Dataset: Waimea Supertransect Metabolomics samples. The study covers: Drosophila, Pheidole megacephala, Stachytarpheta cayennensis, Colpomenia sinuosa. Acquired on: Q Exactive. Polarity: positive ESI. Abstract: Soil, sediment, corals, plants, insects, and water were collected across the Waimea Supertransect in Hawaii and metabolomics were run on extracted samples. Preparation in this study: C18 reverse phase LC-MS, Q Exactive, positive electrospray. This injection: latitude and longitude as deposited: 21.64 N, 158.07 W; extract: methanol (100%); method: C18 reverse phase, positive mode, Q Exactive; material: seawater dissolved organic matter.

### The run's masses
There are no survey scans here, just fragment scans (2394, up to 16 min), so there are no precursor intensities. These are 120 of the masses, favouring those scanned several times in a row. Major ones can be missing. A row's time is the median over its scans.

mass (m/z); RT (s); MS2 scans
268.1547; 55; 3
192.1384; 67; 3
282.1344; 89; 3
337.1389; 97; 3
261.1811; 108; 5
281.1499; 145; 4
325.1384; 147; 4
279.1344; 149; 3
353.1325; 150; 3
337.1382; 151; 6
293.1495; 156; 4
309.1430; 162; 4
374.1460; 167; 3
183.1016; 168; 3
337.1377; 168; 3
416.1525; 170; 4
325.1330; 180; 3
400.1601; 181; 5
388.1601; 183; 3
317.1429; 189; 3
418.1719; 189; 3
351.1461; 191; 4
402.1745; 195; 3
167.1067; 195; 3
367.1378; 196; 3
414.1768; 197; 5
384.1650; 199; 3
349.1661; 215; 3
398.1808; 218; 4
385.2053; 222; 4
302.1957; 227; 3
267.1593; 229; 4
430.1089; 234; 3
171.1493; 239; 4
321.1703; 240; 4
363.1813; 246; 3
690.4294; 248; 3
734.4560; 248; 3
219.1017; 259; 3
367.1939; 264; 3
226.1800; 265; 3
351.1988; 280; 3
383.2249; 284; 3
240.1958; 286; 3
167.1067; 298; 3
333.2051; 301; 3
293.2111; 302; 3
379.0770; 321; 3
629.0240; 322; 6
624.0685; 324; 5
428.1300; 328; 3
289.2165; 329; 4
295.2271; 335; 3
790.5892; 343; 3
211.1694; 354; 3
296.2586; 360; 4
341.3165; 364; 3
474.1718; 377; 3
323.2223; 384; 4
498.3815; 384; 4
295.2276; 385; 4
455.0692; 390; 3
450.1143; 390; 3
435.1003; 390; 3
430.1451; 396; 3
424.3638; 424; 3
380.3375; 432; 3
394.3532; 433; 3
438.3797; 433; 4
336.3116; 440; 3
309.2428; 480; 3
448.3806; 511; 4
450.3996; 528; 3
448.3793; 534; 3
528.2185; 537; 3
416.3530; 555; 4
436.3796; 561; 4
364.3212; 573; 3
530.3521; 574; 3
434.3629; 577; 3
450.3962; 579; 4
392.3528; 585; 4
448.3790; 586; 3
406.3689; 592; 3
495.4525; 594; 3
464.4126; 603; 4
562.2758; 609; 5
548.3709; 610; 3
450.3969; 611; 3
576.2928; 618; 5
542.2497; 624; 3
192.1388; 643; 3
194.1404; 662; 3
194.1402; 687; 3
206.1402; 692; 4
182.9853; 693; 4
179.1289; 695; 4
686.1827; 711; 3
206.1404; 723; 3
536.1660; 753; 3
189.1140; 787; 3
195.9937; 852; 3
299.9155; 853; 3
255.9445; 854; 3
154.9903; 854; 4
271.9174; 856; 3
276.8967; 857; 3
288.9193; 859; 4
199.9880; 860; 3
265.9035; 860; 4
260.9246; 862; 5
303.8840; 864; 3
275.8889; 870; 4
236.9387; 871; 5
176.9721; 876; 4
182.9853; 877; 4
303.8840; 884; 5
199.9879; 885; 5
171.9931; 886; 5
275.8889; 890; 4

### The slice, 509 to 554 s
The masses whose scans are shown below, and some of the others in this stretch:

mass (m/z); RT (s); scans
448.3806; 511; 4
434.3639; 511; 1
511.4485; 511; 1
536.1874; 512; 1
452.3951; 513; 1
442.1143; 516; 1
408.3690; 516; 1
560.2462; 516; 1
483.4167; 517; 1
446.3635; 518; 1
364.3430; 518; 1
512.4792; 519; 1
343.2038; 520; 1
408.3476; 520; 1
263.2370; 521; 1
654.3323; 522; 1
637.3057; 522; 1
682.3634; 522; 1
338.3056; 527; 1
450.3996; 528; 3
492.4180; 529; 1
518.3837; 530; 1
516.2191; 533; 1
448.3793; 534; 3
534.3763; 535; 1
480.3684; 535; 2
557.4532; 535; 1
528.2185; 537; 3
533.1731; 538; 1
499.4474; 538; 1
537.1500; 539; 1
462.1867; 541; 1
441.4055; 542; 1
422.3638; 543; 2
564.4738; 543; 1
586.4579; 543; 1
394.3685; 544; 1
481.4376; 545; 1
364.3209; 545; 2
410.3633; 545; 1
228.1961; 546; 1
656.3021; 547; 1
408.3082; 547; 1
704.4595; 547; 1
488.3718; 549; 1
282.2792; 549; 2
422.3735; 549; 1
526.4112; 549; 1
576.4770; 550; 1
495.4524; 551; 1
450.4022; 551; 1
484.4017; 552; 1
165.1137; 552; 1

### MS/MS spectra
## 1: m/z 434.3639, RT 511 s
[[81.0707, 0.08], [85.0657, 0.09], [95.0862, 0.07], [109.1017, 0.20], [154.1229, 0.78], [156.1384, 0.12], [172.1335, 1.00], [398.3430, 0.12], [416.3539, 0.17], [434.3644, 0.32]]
Composition C27H48NO3+; not identified further. Estimated probability 0.99.
Assigned peaks: 81.0707 C6H9+ | 85.0657 C5H9O+ | 95.0862 C7H11+ | 109.1017 C8H13+ | 154.1229 C9H16NO+ | 156.1384 C9H18NO+ | 172.1335 C9H18NO2+ | 398.3430 C27H44NO+ (loss of 2 H2O) | 416.3539 C27H46NO2+ (loss of H2O) | 434.3644 C27H48NO3+ precursor

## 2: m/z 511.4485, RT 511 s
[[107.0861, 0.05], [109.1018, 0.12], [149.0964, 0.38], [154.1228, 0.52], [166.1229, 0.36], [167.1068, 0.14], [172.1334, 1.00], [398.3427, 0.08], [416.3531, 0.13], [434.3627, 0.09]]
Composition C30H59N2O4+; not identified further. Estimated probability 0.91.
Assigned peaks: 107.0861 C8H11+ | 109.1018 C8H13+ | 149.0964 C10H13O+ | 154.1228 C9H16NO+ | 166.1229 C10H16NO+ | 167.1068 C10H15O2+ | 172.1334 C9H18NO2+ | 398.3427 C27H44NO+ | 416.3531 C27H46NO2+

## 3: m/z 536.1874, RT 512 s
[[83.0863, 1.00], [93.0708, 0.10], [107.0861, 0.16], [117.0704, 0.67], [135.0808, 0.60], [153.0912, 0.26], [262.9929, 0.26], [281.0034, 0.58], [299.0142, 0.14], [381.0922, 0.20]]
By mass alone: 135.0808 C9H11O+, 117.0704 C9H9+, 107.0861 C8H11+, 93.0708 C7H9+, 83.0863 C6H11+. Candidate ion formulas, none certain: C20H36NNaO12P+, score 0.10. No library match.

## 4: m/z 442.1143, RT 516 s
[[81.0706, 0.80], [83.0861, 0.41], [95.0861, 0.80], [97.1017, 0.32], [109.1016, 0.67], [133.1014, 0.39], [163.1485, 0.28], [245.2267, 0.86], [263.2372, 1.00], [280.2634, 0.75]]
By mass alone: 163.1485 C12H19+, 133.1014 C10H13+, 109.1016 C8H13+, 97.1017 C7H13+, 95.0861 C7H11+, 83.0861 C6H11+, 81.0706 C6H9+. No formula scored well. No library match.

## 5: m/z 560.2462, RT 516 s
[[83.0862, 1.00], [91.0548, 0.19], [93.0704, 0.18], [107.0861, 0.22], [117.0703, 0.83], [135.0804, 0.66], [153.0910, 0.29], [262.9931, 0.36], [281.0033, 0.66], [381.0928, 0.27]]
By mass alone: 117.0703 C9H9+, 107.0861 C8H11+, 93.0704 C7H9+, 91.0548 C7H7+, 83.0862 C6H11+. Often a marker: 91.0548 (benzyl or tropylium); isomers are possible. No formula scored well. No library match.

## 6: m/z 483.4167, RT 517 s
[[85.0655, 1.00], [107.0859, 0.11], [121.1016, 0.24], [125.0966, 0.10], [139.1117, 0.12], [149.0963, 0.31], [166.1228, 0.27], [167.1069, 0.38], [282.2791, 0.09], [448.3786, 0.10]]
Ion C28H55N2O4+, likely [M+NH4]+ of C28H51NO4; structure open. Estimated probability 0.78.
Assigned peaks: 85.0655 C5H9O+ | 107.0859 C8H11+ | 121.1016 C9H13+ | 125.0966 C8H13O+ | 139.1117 C9H15O+ | 149.0963 C10H13O+ | 166.1228 C10H16NO+ | 167.1069 C10H15O2+ | 448.3786 C28H50NO3+ (loss of H2O + NH3)

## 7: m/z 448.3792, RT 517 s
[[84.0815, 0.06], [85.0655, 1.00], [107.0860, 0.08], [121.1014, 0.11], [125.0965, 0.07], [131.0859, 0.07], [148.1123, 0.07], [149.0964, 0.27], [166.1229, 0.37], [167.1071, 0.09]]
Composition C28H50NO3+; not identified further. Estimated probability 0.99.
Assigned peaks: 84.0815 C5H10N+ | 85.0655 C5H9O+ | 107.0860 C8H11+ | 121.1014 C9H13+ | 125.0965 C8H13O+ | 131.0859 C10H11+ | 148.1123 C10H14N+ | 149.0964 C10H13O+ | 166.1229 C10H16NO+ | 167.1071 C10H15O2+

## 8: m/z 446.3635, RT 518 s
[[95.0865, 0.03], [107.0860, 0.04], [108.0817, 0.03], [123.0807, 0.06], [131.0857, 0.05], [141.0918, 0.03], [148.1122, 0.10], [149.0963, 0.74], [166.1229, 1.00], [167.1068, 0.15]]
Composition C28H48NO3+; not identified further. Estimated probability 0.91.
Assigned peaks: 107.0860 C8H11+ | 123.0807 C8H11O+ | 131.0857 C10H11+ | 148.1122 C10H14N+ | 149.0963 C10H13O+ | 166.1229 C10H16NO+ | 167.1068 C10H15O2+

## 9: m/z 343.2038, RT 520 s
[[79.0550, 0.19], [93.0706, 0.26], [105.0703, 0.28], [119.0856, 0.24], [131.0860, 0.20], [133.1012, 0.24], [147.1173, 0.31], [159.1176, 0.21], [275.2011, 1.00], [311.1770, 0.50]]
By mass alone: 159.1176 C12H15+, 147.1173 C11H15+, 133.1012 C10H13+, 131.0860 C10H11+, 119.0856 C9H11+, 105.0703 C8H9+, 93.0706 C7H9+, 79.0550 C6H7+. No formula scored well. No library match.

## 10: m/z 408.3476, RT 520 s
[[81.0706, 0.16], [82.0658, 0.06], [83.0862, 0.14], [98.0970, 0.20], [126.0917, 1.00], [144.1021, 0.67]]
Ion C25H46NO3+, likely [M+H]+ of C25H45NO3; structure open. Estimated probability 0.80.
Assigned peaks: 81.0706 C6H9+ | 82.0658 C5H8N+ | 83.0862 C6H11+ | 98.0970 C6H12N+ | 126.0917 C7H12NO+ | 144.1021 C7H14NO2+

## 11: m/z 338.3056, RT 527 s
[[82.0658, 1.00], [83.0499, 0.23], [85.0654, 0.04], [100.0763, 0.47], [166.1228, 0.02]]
Ion C21H40NO2+, likely [M+H]+ of C21H39NO2; structure open. Estimated probability 0.71.
Assigned peaks: 82.0658 C5H8N+ | 83.0499 C5H7O+ | 85.0654 C5H9O+ | 100.0763 C5H10NO+

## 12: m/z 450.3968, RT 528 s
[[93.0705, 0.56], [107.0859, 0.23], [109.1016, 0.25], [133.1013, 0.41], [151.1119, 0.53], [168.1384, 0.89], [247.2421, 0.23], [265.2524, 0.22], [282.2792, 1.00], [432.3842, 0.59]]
Ion formula probably C28H52NO3+. This scan alone may not settle the call. Estimated probability 0.74.
Assigned peaks: 93.0705 C7H9+ | 107.0859 C8H11+ | 109.1016 C8H13+ | 133.1013 C10H13+ | 151.1119 C10H15O+ | 168.1384 C10H18NO+ | 247.2421 C18H31+ | 282.2792 C18H36NO+ (loss of C10H16O2) | 432.3842 C28H50NO2+ (loss of H2O)

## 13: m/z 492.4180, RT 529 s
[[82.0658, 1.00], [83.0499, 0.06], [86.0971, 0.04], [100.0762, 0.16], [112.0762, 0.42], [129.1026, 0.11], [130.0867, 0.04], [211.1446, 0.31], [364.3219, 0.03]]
By mass alone: 129.1026 C6H13N2O+, 112.0762 C6H10NO+, 100.0762 C5H10NO+, 83.0499 C5H7O+, 82.0658 C5H8N+. Candidate ion formulas, none certain: C29H54N3O3+, score 0.17. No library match.

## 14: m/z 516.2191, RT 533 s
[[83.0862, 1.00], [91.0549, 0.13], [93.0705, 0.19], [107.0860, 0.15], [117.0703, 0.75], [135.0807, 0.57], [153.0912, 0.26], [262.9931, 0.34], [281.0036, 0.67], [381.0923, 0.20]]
By mass alone: 117.0703 C9H9+, 107.0860 C8H11+, 93.0705 C7H9+, 91.0549 C7H7+, 83.0862 C6H11+. No formula scored well. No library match.

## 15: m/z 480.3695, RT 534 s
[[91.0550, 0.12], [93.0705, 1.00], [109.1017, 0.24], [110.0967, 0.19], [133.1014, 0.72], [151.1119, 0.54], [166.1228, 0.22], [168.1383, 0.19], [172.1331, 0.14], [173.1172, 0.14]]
Composition C28H50NO5+; not identified further. Estimated probability 0.93.
Assigned peaks: 91.0550 C7H7+ | 93.0705 C7H9+ | 109.1017 C8H13+ | 110.0967 C7H12N+ | 133.1014 C10H13+ | 151.1119 C10H15O+ | 166.1228 C10H16NO+ | 168.1383 C10H18NO+ | 172.1331 C9H18NO2+ | 173.1172 C9H17O3+

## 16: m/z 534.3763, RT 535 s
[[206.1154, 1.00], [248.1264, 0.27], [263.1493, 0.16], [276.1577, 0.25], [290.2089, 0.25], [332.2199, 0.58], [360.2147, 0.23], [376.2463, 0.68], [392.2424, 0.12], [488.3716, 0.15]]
Losses from the precursor: CH2O2 to 488.3716. Candidate ion formulas, none certain: C29H53NNaO6+, score 0.09. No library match.

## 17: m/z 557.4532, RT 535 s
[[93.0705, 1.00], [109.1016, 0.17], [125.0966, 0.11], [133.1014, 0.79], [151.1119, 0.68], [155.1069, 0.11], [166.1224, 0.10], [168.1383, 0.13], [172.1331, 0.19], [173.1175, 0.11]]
By mass alone: 133.1014 C10H13+, 125.0966 C8H13O+, 109.1016 C8H13+, 93.0705 C7H9+. No formula scored well. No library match.

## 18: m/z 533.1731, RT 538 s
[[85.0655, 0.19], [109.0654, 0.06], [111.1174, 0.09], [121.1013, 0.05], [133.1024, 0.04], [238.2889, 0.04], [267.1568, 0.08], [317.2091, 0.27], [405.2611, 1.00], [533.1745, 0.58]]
By mass alone: 111.1174 C8H15+, 109.0654 C7H9O+, 85.0655 C5H9O+. No formula scored well. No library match.

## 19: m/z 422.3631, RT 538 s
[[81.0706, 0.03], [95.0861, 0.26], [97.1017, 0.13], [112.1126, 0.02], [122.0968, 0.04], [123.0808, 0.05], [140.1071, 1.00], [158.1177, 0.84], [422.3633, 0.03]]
Ion C26H48NO3+, likely [M+H]+ of C26H47NO3; structure open. Estimated probability 0.81.
Assigned peaks: 95.0861 C7H11+ | 97.1017 C7H13+ | 123.0808 C8H11O+ | 140.1071 C8H14NO+ | 158.1177 C8H16NO2+ | 422.3633 C26H48NO3+ precursor

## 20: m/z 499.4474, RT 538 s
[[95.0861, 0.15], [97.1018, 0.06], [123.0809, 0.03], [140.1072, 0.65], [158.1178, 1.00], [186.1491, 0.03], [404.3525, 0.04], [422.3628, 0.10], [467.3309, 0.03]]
Probably CAR 22:1, C29H55NO4, as [M+NH4]+. Estimated probability 0.73.
Assigned peaks: 95.0861 C7H11+ | 97.1018 C7H13+ | 140.1072 C8H14NO+ | 158.1178 C8H16NO2+ | 404.3525 C26H46NO2+

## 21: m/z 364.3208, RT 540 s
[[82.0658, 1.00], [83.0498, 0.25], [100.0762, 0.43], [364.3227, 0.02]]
Composition C23H42NO2+; not identified further. Estimated probability 0.99.
Assigned peaks: 82.0658 C5H8N+ | 83.0498 C5H7O+ | 100.0762 C5H10NO+ | 364.3227 C23H42NO2+ precursor

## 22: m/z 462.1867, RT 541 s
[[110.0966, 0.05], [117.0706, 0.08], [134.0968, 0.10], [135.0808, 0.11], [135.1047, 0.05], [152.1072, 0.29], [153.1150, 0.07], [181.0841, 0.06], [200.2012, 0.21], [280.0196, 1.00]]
By mass alone: 135.0808 C9H11O+, 134.0968 C9H12N+, 117.0706 C9H9+, 110.0966 C7H12N+. No formula scored well. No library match.

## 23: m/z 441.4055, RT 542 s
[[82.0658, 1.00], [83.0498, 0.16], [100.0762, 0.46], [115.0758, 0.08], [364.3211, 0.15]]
Ion formula probably C26H53N2O3+. Estimated probability 0.59.
Assigned peaks: 82.0658 C5H8N+ | 83.0498 C5H7O+ | 100.0762 C5H10NO+ | 115.0758 C6H11O2+ | 364.3211 C23H42NO2+

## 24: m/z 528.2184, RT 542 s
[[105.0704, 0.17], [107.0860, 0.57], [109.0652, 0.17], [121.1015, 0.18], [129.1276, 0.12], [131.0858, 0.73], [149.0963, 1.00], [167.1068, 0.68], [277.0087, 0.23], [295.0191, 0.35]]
By mass alone: 131.0858 C10H11+, 121.1015 C9H13+, 109.0652 C7H9O+, 107.0860 C8H11+, 105.0704 C8H9+. Candidate ion formulas, none certain: C23H34N3O11+, score 0.11. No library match.

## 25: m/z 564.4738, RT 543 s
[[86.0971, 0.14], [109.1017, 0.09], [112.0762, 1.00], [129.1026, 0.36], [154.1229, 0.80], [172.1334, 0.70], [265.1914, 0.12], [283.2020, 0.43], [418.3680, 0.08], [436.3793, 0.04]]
By mass alone: 129.1026 C6H13N2O+, 112.0762 C6H10NO+, 109.1017 C8H13+, 86.0971 C5H12N+. Candidate ion formulas, none certain: C33H62N3O4+, score 0.40. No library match.

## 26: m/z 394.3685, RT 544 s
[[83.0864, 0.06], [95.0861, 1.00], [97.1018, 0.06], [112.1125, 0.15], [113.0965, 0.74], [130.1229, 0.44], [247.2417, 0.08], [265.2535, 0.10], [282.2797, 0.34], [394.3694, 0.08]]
Ion C25H48NO2+, likely [M+H]+ of C25H47NO2; structure open. Estimated probability 0.83.
Assigned peaks: 83.0864 C6H11+ | 95.0861 C7H11+ | 97.1018 C7H13+ | 112.1125 C7H14N+ | 113.0965 C7H13O+ | 130.1229 C7H16NO+ | 265.2535 C18H33O+ (loss of C7H15NO) | 282.2797 C18H36NO+ (loss of C7H12O) | 394.3694 C25H48NO2+ precursor

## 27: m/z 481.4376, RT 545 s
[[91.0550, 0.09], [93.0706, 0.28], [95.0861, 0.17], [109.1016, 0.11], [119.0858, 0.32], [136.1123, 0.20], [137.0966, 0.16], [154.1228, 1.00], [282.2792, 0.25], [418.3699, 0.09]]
Ion formula probably C29H57N2O3+. Estimated probability 0.55.
Assigned peaks: 91.0550 C7H7+ | 93.0706 C7H9+ | 95.0861 C7H11+ | 109.1016 C8H13+ | 119.0858 C9H11+ | 136.1123 C9H14N+ | 137.0966 C9H13O+ | 154.1228 C9H16NO+ | 282.2792 C18H36NO+ (loss of C11H21NO2) | 418.3699 C27H48NO2+

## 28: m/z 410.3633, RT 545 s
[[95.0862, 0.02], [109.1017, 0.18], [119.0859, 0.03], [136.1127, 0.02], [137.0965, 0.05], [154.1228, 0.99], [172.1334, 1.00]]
Ion C25H48NO3+, likely [M+H]+ of C25H47NO3; structure open. Estimated probability 0.95.
Structure candidates for C25H47NO3 [M+H]+, most likely first: CCCCCCCCCCCCCCCC(=O)NCC1(CC(=O)O)CCCCC1 (in silico), p=0.15 | 2-(hexadecanoylamino)-6-methyl-5-methylideneheptanoic acid, C=C(CCC(NC(=O)CCCCCCCCCCCCCCC)C(=O)O)C(C)C, p=0.05 | not listed, p=0.80
Assigned peaks: 109.1017 C8H13+ | 137.0965 C9H13O+ | 154.1228 C9H16NO+ | 172.1334 C9H18NO2+

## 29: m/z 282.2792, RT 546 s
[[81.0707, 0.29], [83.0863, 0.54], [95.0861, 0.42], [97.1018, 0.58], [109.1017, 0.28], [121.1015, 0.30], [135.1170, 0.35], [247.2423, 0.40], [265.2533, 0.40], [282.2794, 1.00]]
Composition C18H36NO+; not identified further. Estimated probability 1.00.
Assigned peaks: 81.0707 C6H9+ | 83.0863 C6H11+ (loss of C12H25NO) | 95.0861 C7H11+ (loss of C11H25NO) | 97.1018 C7H13+ (loss of C11H23NO) | 109.1017 C8H13+ (loss of C10H23NO) | 121.1015 C9H13+ | 135.1170 C10H15+ | 247.2423 C18H31+ (loss of H2O + NH3) | 265.2533 C18H33O+ (loss of NH3) | 282.2794 C18H36NO+ precursor

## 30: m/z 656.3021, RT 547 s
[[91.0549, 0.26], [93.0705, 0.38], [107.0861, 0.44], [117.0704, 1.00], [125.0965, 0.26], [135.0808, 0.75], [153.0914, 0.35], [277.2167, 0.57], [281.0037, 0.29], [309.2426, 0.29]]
By mass alone: 135.0808 C9H11O+, 125.0965 C8H13O+, 117.0704 C9H9+, 107.0861 C8H11+, 93.0705 C7H9+, 91.0549 C7H7+. Often a marker: 91.0549 (benzyl or tropylium); isomers are possible. No formula scored well. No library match.

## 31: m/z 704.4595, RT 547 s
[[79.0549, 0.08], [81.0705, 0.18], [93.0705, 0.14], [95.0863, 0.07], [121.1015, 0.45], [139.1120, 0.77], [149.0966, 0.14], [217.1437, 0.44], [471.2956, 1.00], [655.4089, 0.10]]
Ion formula probably C36H66NO12+. Estimated probability 0.70.
Structure candidates for C36H62O12 [M+NH4]+, most likely first: CCC(COC(=O)CCCCCCCCC(=O)O)(COC(=O)CCCCCCCCC(=O)O)COC(=O)CCCCCCCCC(=O)O, p=0.12 | not listed, p=0.88
Assigned peaks: 79.0549 C6H7+ | 81.0705 C6H9+ | 93.0705 C7H9+ | 95.0863 C7H11+ | 121.1015 C9H13+ | 139.1120 C9H15O+ | 149.0966 C10H13O+ | 217.1437 C11H21O4+ | 471.2956 C25H43O8+ | 655.4089 C35H59O11+

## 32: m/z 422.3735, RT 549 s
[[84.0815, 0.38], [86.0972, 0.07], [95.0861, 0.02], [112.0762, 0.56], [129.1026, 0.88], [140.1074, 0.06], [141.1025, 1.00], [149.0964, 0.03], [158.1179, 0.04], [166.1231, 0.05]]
By mass alone: 140.1074 C8H14NO+, 129.1026 C6H13N2O+, 112.0762 C6H10NO+, 86.0972 C5H12N+, 84.0815 C5H10N+. Often a marker: 84.0815 (lysine or pipecolate immonium); isomers are possible. Candidate ion formulas, none certain: C25H48N3O2+, score 0.29. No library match.

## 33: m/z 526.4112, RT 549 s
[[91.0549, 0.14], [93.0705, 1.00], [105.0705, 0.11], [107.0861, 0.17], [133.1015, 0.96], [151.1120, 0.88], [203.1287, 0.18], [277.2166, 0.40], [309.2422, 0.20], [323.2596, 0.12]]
Ion formula probably C30H56NO6+. Estimated probability 0.85.
Assigned peaks: 91.0549 C7H7+ | 93.0705 C7H9+ | 105.0705 C8H9+ | 107.0861 C8H11+ | 133.1015 C10H13+ | 151.1120 C10H15O+ | 203.1287 C10H19O4+ | 277.2166 C18H29O2+ | 323.2596 C20H35O3+

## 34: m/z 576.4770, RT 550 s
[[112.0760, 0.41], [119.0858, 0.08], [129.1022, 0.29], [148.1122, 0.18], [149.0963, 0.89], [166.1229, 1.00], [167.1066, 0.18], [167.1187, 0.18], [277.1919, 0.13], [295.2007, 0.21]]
By mass alone: 167.1187 C9H15N2O+, 148.1122 C10H14N+, 119.0858 C9H11+, 112.0760 C6H10NO+. No formula scored well. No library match.

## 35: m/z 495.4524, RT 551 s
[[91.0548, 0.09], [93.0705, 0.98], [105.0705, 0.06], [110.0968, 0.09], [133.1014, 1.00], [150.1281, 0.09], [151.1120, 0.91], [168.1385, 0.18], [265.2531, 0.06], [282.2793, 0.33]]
Ion formula probably C30H59N2O3+. This ion alone may not settle the call. Estimated probability 0.72.
Assigned peaks: 91.0548 C7H7+ | 93.0705 C7H9+ | 105.0705 C8H9+ | 110.0968 C7H12N+ | 133.1014 C10H13+ | 150.1281 C10H16N+ | 151.1120 C10H15O+ | 168.1385 C10H18NO+ | 265.2531 C18H33O+ | 282.2793 C18H36NO+

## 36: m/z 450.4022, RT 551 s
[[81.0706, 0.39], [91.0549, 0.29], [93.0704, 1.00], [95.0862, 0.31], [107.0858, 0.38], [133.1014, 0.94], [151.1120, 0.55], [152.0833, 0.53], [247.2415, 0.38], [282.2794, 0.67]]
By mass alone: 133.1014 C10H13+, 107.0858 C8H11+, 95.0862 C7H11+, 93.0704 C7H9+, 91.0549 C7H7+, 81.0706 C6H9+. Often a marker: 91.0549 (benzyl or tropylium); isomers are possible. No formula scored well. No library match.

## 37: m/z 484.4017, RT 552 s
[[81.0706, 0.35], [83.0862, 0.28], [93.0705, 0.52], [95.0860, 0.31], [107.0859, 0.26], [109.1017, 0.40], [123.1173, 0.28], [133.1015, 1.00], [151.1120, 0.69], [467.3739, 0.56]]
Ion C28H54NO5+, likely [M+NH4]+ of C28H50O5; structure open. Estimated probability 0.99. Class: Fatty Acyls.
Assigned peaks: 81.0706 C6H9+ | 83.0862 C6H11+ | 93.0705 C7H9+ | 95.0860 C7H11+ | 107.0859 C8H11+ | 109.1017 C8H13+ | 123.1173 C9H15+ | 133.1015 C10H13+ | 151.1120 C10H15O+ | 467.3739 C28H51O5+ (loss of NH3)

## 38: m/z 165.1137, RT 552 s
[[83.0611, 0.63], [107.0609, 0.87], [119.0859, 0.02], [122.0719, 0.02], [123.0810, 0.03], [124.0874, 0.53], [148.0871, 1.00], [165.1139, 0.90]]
Composition C8H13N4+; not identified further. Estimated probability 1.00.
Assigned peaks: 83.0611 C4H7N2+ (loss of C4H6N2) | 107.0609 C6H7N2+ (loss of C2H6N2) | 124.0874 C6H10N3+ (loss of C2H3N) | 148.0871 C8H10N3+ (loss of NH3) | 165.1139 C8H13N4+ precursor

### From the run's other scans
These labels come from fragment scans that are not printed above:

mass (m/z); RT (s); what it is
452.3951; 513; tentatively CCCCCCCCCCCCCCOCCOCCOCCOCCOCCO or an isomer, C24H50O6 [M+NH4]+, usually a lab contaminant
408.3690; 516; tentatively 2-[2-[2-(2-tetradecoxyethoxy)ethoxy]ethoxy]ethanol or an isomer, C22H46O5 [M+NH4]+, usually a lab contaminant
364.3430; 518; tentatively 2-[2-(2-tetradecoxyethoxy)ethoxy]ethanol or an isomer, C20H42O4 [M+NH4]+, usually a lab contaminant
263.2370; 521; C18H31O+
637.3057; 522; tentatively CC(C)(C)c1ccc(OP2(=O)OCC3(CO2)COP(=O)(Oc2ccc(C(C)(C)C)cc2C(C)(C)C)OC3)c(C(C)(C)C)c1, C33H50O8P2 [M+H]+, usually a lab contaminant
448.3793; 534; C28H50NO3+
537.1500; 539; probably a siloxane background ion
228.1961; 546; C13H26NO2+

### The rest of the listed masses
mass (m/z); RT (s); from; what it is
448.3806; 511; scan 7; C28H50NO3+
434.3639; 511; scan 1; C27H48NO3+
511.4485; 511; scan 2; C30H59N2O4+
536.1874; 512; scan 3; not assigned
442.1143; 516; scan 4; not assigned
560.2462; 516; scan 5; not assigned
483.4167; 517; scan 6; probably C28H51NO4 [M+NH4]+
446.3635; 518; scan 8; C28H48NO3+
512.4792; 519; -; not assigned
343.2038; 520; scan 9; not assigned
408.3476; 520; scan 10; probably C25H45NO3 [M+H]+
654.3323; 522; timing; probably [M+NH4]+ of the molecule that gives 637.3057 (C33H50O8P2), usually a lab contaminant
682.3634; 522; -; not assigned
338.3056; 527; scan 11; probably C21H39NO2 [M+H]+
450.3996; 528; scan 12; tentatively C28H52NO3+
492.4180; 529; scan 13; not assigned
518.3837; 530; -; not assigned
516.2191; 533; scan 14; not assigned
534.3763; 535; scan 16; not assigned
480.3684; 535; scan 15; C28H50NO5+
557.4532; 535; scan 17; not assigned
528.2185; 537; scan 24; not assigned
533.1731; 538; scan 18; not assigned
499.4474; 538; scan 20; likely CAR 22:1, C29H55NO4 [M+NH4]+
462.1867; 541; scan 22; not assigned
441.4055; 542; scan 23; tentatively C26H53N2O3+
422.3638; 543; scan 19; probably C26H47NO3 [M+H]+
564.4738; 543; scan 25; not assigned
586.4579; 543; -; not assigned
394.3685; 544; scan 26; probably C25H47NO2 [M+H]+
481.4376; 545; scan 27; tentatively C29H57N2O3+
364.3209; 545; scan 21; C23H42NO2+
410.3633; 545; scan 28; probably C25H47NO3 [M+H]+
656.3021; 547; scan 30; not assigned
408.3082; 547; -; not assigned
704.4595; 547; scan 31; tentatively C36H66NO12+
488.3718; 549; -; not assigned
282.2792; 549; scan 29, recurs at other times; C18H36NO+ (perhaps background, or a peak's tail)
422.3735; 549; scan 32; not assigned
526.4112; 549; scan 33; tentatively C30H56NO6+
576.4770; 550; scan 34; not assigned
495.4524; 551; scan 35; tentatively C30H59N2O3+
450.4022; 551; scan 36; not assigned
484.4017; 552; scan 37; probably C28H50O5 [M+NH4]+
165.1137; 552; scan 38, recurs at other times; C8H13N4+ (perhaps background, or a peak's tail)

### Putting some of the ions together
- At 522 s, 2 masses probably come from one molecule, tentatively CC(C)(C)c1ccc(OP2(=O)OCC3(CO2)COP(=O)(Oc2ccc(C(C)(C)C)cc2C(C)(C)C)OC3)c(C(C)(C)C)c1 (C33H50O8P2), usually a lab contaminant: 637.3057 [M+H]+ and 654.3323 [M+NH4]+.